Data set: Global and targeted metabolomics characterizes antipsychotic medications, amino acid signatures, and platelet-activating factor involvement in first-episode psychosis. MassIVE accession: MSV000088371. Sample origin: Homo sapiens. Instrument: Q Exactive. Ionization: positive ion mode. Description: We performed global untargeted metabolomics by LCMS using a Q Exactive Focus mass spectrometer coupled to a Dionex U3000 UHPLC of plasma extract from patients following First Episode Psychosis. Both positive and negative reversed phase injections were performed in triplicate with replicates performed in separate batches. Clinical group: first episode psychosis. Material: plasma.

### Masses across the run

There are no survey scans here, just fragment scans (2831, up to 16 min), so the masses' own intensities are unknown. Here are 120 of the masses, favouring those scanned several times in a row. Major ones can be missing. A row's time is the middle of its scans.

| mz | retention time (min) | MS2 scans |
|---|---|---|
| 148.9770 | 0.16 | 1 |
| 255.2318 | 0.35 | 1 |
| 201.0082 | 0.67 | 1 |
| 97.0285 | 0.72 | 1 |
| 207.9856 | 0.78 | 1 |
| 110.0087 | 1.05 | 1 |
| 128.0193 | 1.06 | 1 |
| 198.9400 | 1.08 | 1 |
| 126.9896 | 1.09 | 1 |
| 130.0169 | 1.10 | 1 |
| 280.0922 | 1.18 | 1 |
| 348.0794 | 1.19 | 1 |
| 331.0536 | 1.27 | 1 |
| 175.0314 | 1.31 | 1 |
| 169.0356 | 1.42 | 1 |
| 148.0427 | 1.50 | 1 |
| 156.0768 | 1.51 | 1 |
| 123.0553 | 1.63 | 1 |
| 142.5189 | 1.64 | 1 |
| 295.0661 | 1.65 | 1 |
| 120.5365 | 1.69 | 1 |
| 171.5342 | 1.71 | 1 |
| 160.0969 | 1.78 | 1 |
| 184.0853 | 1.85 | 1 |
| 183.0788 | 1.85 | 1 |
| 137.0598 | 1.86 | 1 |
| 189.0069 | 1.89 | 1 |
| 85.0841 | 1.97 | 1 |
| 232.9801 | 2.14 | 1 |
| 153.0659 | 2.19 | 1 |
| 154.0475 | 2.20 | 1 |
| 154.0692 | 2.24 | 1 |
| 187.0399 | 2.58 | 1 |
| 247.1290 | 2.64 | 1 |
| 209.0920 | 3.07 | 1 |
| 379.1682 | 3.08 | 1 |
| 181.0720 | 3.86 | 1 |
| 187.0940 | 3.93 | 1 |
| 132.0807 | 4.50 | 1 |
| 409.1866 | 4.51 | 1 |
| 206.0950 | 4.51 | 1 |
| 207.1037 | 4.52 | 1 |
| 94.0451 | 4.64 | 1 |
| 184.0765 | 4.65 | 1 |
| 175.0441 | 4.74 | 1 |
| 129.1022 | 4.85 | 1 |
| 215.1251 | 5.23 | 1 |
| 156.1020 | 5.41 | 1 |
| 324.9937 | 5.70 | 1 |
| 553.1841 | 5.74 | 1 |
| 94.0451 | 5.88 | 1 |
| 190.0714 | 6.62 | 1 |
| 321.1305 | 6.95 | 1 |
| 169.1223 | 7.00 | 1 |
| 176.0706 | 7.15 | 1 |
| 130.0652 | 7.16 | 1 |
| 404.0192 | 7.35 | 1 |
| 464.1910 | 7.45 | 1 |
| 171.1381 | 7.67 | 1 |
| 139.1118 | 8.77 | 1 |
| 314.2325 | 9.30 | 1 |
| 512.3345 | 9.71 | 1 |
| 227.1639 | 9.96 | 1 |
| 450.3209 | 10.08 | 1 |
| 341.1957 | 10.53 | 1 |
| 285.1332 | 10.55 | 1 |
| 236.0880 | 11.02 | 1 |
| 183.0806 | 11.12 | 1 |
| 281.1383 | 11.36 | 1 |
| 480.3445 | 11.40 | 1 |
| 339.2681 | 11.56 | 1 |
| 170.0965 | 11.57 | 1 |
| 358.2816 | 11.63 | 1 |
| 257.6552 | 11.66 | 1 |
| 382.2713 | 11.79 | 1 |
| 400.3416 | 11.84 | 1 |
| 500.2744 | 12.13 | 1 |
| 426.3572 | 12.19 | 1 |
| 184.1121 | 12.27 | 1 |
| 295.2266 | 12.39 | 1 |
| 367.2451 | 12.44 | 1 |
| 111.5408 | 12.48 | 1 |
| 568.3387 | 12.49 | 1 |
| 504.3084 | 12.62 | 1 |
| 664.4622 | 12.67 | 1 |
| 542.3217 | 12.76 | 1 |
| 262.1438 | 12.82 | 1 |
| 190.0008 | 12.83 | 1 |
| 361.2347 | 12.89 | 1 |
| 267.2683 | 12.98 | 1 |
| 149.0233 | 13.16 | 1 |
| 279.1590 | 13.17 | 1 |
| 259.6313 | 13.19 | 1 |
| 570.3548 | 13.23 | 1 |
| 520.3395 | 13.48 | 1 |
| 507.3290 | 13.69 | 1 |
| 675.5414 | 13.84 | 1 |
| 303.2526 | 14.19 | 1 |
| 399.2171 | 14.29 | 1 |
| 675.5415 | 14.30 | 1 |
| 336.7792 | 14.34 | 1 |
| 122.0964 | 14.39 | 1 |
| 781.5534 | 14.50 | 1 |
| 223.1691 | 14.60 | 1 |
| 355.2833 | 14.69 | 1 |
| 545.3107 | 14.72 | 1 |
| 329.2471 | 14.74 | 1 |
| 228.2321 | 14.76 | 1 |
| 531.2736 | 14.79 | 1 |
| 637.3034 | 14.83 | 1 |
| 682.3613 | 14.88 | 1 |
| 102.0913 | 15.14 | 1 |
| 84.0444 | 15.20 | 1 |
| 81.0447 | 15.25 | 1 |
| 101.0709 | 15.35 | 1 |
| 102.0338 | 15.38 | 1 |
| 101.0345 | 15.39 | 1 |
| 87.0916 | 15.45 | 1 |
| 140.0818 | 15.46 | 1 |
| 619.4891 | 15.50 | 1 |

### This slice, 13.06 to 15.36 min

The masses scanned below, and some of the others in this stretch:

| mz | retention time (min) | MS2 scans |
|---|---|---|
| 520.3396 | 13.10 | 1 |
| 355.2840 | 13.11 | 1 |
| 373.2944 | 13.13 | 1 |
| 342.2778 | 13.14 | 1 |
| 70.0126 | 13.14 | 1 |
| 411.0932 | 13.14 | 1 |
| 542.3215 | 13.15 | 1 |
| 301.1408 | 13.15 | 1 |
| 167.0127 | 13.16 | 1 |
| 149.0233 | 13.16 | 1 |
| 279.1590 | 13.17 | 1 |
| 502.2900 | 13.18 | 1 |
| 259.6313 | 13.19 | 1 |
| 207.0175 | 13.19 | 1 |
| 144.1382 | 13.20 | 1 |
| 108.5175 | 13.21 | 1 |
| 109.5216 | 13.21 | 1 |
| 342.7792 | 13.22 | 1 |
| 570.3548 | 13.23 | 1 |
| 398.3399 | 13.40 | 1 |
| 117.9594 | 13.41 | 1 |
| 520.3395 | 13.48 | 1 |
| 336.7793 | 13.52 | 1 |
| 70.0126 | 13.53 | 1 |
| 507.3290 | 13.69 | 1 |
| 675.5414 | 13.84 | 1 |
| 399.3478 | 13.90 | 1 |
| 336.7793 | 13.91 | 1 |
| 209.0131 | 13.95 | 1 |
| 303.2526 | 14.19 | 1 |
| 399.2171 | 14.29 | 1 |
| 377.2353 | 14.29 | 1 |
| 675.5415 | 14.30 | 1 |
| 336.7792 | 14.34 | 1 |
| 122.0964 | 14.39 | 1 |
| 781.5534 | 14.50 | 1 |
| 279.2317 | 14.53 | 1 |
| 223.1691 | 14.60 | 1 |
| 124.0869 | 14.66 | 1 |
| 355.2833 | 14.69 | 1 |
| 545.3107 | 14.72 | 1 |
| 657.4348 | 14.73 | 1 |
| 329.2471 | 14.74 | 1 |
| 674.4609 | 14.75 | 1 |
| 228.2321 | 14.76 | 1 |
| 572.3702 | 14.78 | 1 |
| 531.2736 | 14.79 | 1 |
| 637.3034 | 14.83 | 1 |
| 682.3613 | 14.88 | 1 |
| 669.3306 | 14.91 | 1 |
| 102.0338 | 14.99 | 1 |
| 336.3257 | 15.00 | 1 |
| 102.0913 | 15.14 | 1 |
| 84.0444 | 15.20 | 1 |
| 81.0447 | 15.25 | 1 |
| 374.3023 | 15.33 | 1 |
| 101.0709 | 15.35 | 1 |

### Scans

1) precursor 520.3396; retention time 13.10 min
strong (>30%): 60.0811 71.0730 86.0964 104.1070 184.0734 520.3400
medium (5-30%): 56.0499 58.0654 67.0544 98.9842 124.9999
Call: Fragments are those of a lysophosphatidylcholine. Mass fits LPC 18:2, C26H50NO7P, as [M+H]+.

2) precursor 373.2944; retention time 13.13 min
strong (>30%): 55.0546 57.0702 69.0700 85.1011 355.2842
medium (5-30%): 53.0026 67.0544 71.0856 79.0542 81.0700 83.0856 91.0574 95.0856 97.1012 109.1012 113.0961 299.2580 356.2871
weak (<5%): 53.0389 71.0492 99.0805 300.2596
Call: Neutral losses: H2O to 355.2842. Fragment formulas: 355.2842 C21H39O4+, 55.0546 C4H7+. Likely the lipid MG 18:1;O (C21H40O5, [M+H]+). Confidence 0.87.

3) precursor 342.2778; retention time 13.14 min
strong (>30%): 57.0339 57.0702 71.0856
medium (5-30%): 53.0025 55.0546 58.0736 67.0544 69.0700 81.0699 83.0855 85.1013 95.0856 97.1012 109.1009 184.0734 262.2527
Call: By mass alone: 95.0856 C7H11+, 85.1013 C6H13+, 71.0856 C5H11+, 57.0702 C4H9+, 57.0339 C3H5O+. Candidate ion formulas, none certain: C23H36NO+ 0.25. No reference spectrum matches.

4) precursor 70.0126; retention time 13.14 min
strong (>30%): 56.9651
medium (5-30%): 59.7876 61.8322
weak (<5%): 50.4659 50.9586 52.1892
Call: Likely inorganic or metal-containing ion. A better scan would help confirm this. Confidence 0.78.

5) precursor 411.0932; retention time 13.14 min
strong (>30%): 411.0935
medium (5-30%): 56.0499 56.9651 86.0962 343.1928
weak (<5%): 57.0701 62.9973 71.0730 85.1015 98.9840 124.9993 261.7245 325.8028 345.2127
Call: By mass alone: 86.0962 C5H12N+, 85.1015 C6H13+, 57.0701 C4H9+, 56.0499 C3H6N+. Commonly read as 86.0962 (leucine or isoleucine immonium), though other structures fit. Formula: undetermined. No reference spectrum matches.

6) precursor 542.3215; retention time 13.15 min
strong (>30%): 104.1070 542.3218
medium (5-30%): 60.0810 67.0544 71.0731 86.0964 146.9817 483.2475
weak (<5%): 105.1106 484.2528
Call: Elutes with scan 1, and together they fit one molecule, C26H50NO7P, as [M+H]+ there and [M+Na]+ here. That would make the ion C26H50NNaO7P+.

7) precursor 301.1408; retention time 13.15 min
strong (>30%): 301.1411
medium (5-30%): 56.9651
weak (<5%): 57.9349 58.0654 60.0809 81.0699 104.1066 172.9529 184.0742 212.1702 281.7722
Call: Ion formula C16H22NaO4+; adduct and structure open. Another ion of the same compound would help confirm this.

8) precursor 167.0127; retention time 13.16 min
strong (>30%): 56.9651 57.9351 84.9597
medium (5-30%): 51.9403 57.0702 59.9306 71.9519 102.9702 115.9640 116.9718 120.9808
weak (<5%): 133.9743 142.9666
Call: Likely inorganic or metal-containing ion. Confidence 0.80.

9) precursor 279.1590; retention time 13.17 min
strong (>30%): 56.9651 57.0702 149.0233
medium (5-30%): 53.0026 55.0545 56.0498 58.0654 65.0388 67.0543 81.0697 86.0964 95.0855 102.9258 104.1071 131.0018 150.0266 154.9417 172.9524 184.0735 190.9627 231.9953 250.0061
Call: By mass alone: 104.1071 C5H14NO+, 86.0964 C5H12N+, 81.0697 C6H9+, 58.0654 C3H8N+, 57.0702 C4H9+. Commonly read as 104.1071 (choline), though other structures fit. Formula: undetermined. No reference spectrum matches.

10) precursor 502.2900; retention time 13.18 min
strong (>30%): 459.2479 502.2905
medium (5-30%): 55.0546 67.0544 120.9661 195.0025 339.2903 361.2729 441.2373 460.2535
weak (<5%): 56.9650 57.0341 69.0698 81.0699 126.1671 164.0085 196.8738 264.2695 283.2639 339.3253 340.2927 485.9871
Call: Ion C23H46NNaO7P+, likely [M+Na]+ of C23H46NO7P; structure open. Confidence 0.96. Class: Glycerophospholipids.

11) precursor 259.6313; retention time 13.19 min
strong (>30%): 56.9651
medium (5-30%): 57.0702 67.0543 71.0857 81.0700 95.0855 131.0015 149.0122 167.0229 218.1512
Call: By mass alone: 57.0702 C4H9+. Formula: undetermined. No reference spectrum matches.

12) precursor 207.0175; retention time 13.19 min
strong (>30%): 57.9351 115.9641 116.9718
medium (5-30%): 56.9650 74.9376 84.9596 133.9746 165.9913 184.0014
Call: Likely inorganic or metal-containing ion. Confidence 0.80.

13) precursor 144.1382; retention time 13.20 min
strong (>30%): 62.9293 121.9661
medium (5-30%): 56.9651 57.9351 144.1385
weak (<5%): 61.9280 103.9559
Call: Ion formula C8H18NO+; adduct and structure open. A better scan would help confirm this. Some main peaks are unassigned, so the spectrum may be mixed.

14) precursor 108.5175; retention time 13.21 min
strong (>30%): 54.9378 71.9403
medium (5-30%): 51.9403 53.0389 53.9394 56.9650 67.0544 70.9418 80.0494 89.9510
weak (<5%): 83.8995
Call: Likely inorganic or metal-containing ion. Confidence 0.80.

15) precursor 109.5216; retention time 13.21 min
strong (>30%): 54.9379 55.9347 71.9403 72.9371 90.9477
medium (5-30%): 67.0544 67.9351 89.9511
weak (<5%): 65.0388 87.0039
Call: Likely inorganic or metal-containing ion. Confidence 0.80.

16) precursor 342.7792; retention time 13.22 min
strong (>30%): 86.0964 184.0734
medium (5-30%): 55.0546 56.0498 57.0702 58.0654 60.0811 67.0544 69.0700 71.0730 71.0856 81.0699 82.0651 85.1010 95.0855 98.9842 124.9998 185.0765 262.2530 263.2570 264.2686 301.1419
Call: By mass alone: 86.0964 C5H12N+, 82.0651 C5H8N+, 57.0702 C4H9+, 56.0498 C3H6N+, 55.0546 C4H7+. Formula: undetermined. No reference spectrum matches.

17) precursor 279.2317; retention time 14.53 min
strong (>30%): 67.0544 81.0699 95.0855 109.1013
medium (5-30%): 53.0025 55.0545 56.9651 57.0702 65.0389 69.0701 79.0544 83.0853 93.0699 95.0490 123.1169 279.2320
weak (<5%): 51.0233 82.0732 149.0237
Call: Fragment formulas: 109.1013 C8H13+, 95.0855 C7H11+, 81.0699 C6H9+, 67.0544 C5H7+, 65.0389 C5H5+, 55.0545 C4H7+. Ion formula C18H31O2+; adduct and structure open. Confidence 1.00. Class: Fatty Acyls.

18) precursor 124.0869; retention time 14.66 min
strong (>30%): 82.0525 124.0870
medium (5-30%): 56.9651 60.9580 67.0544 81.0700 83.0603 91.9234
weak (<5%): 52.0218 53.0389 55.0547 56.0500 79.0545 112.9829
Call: Fragment formulas: 83.0603 C4H7N2+, 67.0544 C5H7+. Ion formula C6H10N3+; adduct and structure open. Confidence 0.99.
Possible structures for C6H10N3 [M]+ (probability): CN(C)[n+]1ccncc1 (in silico) 0.14; something else 0.86

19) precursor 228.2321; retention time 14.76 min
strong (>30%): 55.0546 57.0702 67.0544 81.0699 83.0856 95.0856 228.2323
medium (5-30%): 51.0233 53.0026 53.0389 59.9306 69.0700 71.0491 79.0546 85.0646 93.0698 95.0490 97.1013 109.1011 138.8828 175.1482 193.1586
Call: Fragment formulas: 95.0856 C7H11+, 83.0856 C6H11+, 81.0699 C6H9+, 67.0544 C5H7+, 57.0702 C4H9+, 55.0546 C4H7+. Ion formula C14H30NO+; adduct and structure open. Confidence 1.00.

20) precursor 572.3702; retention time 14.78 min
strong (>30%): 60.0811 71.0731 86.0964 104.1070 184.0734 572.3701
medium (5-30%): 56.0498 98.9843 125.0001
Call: Fragments: 184.0734 C5H15NO4P+, 104.1070 C5H14NO+, 86.0964 C5H12N+, 60.0811 C3H10N+. Fragments are those of a lysophosphatidylcholine. Mass fits LPC 22:4, C30H54NO7P, as [M+H]+.

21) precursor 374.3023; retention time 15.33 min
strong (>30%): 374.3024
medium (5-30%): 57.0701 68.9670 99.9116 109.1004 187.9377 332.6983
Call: Ion formula C22H41NNaO2+; adduct and structure open. Another ion of the same compound would help confirm this.

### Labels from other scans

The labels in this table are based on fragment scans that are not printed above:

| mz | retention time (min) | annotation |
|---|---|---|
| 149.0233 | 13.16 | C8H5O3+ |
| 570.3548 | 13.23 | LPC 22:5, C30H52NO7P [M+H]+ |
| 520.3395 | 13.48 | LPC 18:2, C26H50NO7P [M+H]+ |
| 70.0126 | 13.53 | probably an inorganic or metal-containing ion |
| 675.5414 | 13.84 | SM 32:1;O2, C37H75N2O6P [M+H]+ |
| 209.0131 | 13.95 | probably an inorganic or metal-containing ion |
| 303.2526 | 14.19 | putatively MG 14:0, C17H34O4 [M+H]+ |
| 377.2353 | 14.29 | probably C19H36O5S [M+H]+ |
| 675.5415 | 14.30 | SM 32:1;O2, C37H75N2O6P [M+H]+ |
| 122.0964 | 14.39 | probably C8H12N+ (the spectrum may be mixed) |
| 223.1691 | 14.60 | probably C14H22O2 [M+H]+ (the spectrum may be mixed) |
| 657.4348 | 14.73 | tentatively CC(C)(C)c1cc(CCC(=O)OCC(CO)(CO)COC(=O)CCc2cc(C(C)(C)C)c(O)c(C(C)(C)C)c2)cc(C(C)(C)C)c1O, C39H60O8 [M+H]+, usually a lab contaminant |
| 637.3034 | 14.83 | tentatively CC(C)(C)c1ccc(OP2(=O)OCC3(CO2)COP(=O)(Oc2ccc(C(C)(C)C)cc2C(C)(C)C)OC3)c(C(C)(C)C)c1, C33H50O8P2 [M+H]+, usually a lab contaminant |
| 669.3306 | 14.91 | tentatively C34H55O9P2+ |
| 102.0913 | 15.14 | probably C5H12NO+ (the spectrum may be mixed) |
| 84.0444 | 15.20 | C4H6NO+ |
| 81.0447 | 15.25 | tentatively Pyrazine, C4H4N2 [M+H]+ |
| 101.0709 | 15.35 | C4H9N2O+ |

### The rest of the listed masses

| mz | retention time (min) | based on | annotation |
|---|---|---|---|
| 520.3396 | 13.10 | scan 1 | LPC 18:2, C26H50NO7P [M+H]+ |
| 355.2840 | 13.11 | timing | probably [M+H-H2O]+ of the molecule that gives 373.2944 (likely MG 18:1;O) |
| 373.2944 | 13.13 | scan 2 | likely MG 18:1;O, C21H40O5 [M+H]+ |
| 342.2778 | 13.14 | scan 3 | unlabelled |
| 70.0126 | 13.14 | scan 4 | probably an inorganic or metal-containing ion |
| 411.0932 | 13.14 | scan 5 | unlabelled |
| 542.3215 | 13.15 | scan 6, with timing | probably [M+Na]+ of the molecule that gives 520.3396 (LPC 18:2) |
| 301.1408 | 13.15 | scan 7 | probably C16H22NaO4+ |
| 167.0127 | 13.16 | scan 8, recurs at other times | probably an inorganic or metal-containing ion (perhaps background, or a peak's tail) |
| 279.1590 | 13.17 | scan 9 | unlabelled |
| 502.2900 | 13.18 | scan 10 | probably C23H46NO7P [M+Na]+ |
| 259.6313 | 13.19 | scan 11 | unlabelled |
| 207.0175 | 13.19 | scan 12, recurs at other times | probably an inorganic or metal-containing ion (perhaps background, or a peak's tail) |
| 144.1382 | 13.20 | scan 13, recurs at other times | probably C8H18NO+ (the spectrum may be mixed) (perhaps background, or a peak's tail) |
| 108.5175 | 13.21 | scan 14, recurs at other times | probably an inorganic or metal-containing ion (perhaps background, or a peak's tail) |
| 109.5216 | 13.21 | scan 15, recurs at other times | probably an inorganic or metal-containing ion (perhaps background, or a peak's tail) |
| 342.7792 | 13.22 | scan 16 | unlabelled |
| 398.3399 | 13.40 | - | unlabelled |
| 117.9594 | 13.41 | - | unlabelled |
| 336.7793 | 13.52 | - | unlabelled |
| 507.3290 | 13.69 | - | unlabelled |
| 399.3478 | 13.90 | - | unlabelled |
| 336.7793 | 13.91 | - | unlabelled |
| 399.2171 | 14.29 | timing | probably [M+Na]+ of the molecule that gives 377.2353 (C19H36O5S) |
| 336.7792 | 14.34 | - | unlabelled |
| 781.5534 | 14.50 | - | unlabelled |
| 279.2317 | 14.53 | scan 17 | C18H31O2+ |
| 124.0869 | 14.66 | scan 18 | C6H10N3+ |
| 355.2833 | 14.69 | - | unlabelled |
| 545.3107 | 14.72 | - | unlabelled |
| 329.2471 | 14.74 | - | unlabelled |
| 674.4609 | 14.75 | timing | probably [M+NH4]+ of the molecule that gives 657.4348 (C39H60O8), usually a lab contaminant |
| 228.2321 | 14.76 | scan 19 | C14H30NO+ |
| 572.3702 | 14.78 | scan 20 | LPC 22:4, C30H54NO7P [M+H]+ |
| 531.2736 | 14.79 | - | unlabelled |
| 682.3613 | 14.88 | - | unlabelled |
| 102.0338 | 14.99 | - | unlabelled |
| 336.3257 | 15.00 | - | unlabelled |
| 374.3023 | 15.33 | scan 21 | probably C22H41NNaO2+ |

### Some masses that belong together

- At 13.10 min, 2 masses probably come from one molecule, LPC 18:2 (C26H50NO7P): 520.3396 [M+H]+ and 542.3215 [M+Na]+.
- At 13.13 min, 2 masses probably come from one molecule, likely MG 18:1;O (C21H40O5): 373.2944 [M+H]+ and 355.2840 [M+H-H2O]+.
- At 14.29 min, 2 masses probably come from one molecule, C19H36O5S: 377.2353 [M+H]+ and 399.2171 [M+Na]+.
- At 14.73 min, 2 masses probably come from one molecule, tentatively CC(C)(C)c1cc(CCC(=O)OCC(CO)(CO)COC(=O)CCc2cc(C(C)(C)C)c(O)c(C(C)(C)C)c2)cc(C(C)(C)C)c1O (C39H60O8), usually a lab contaminant: 657.4348 [M+H]+ and 674.4609 [M+NH4]+.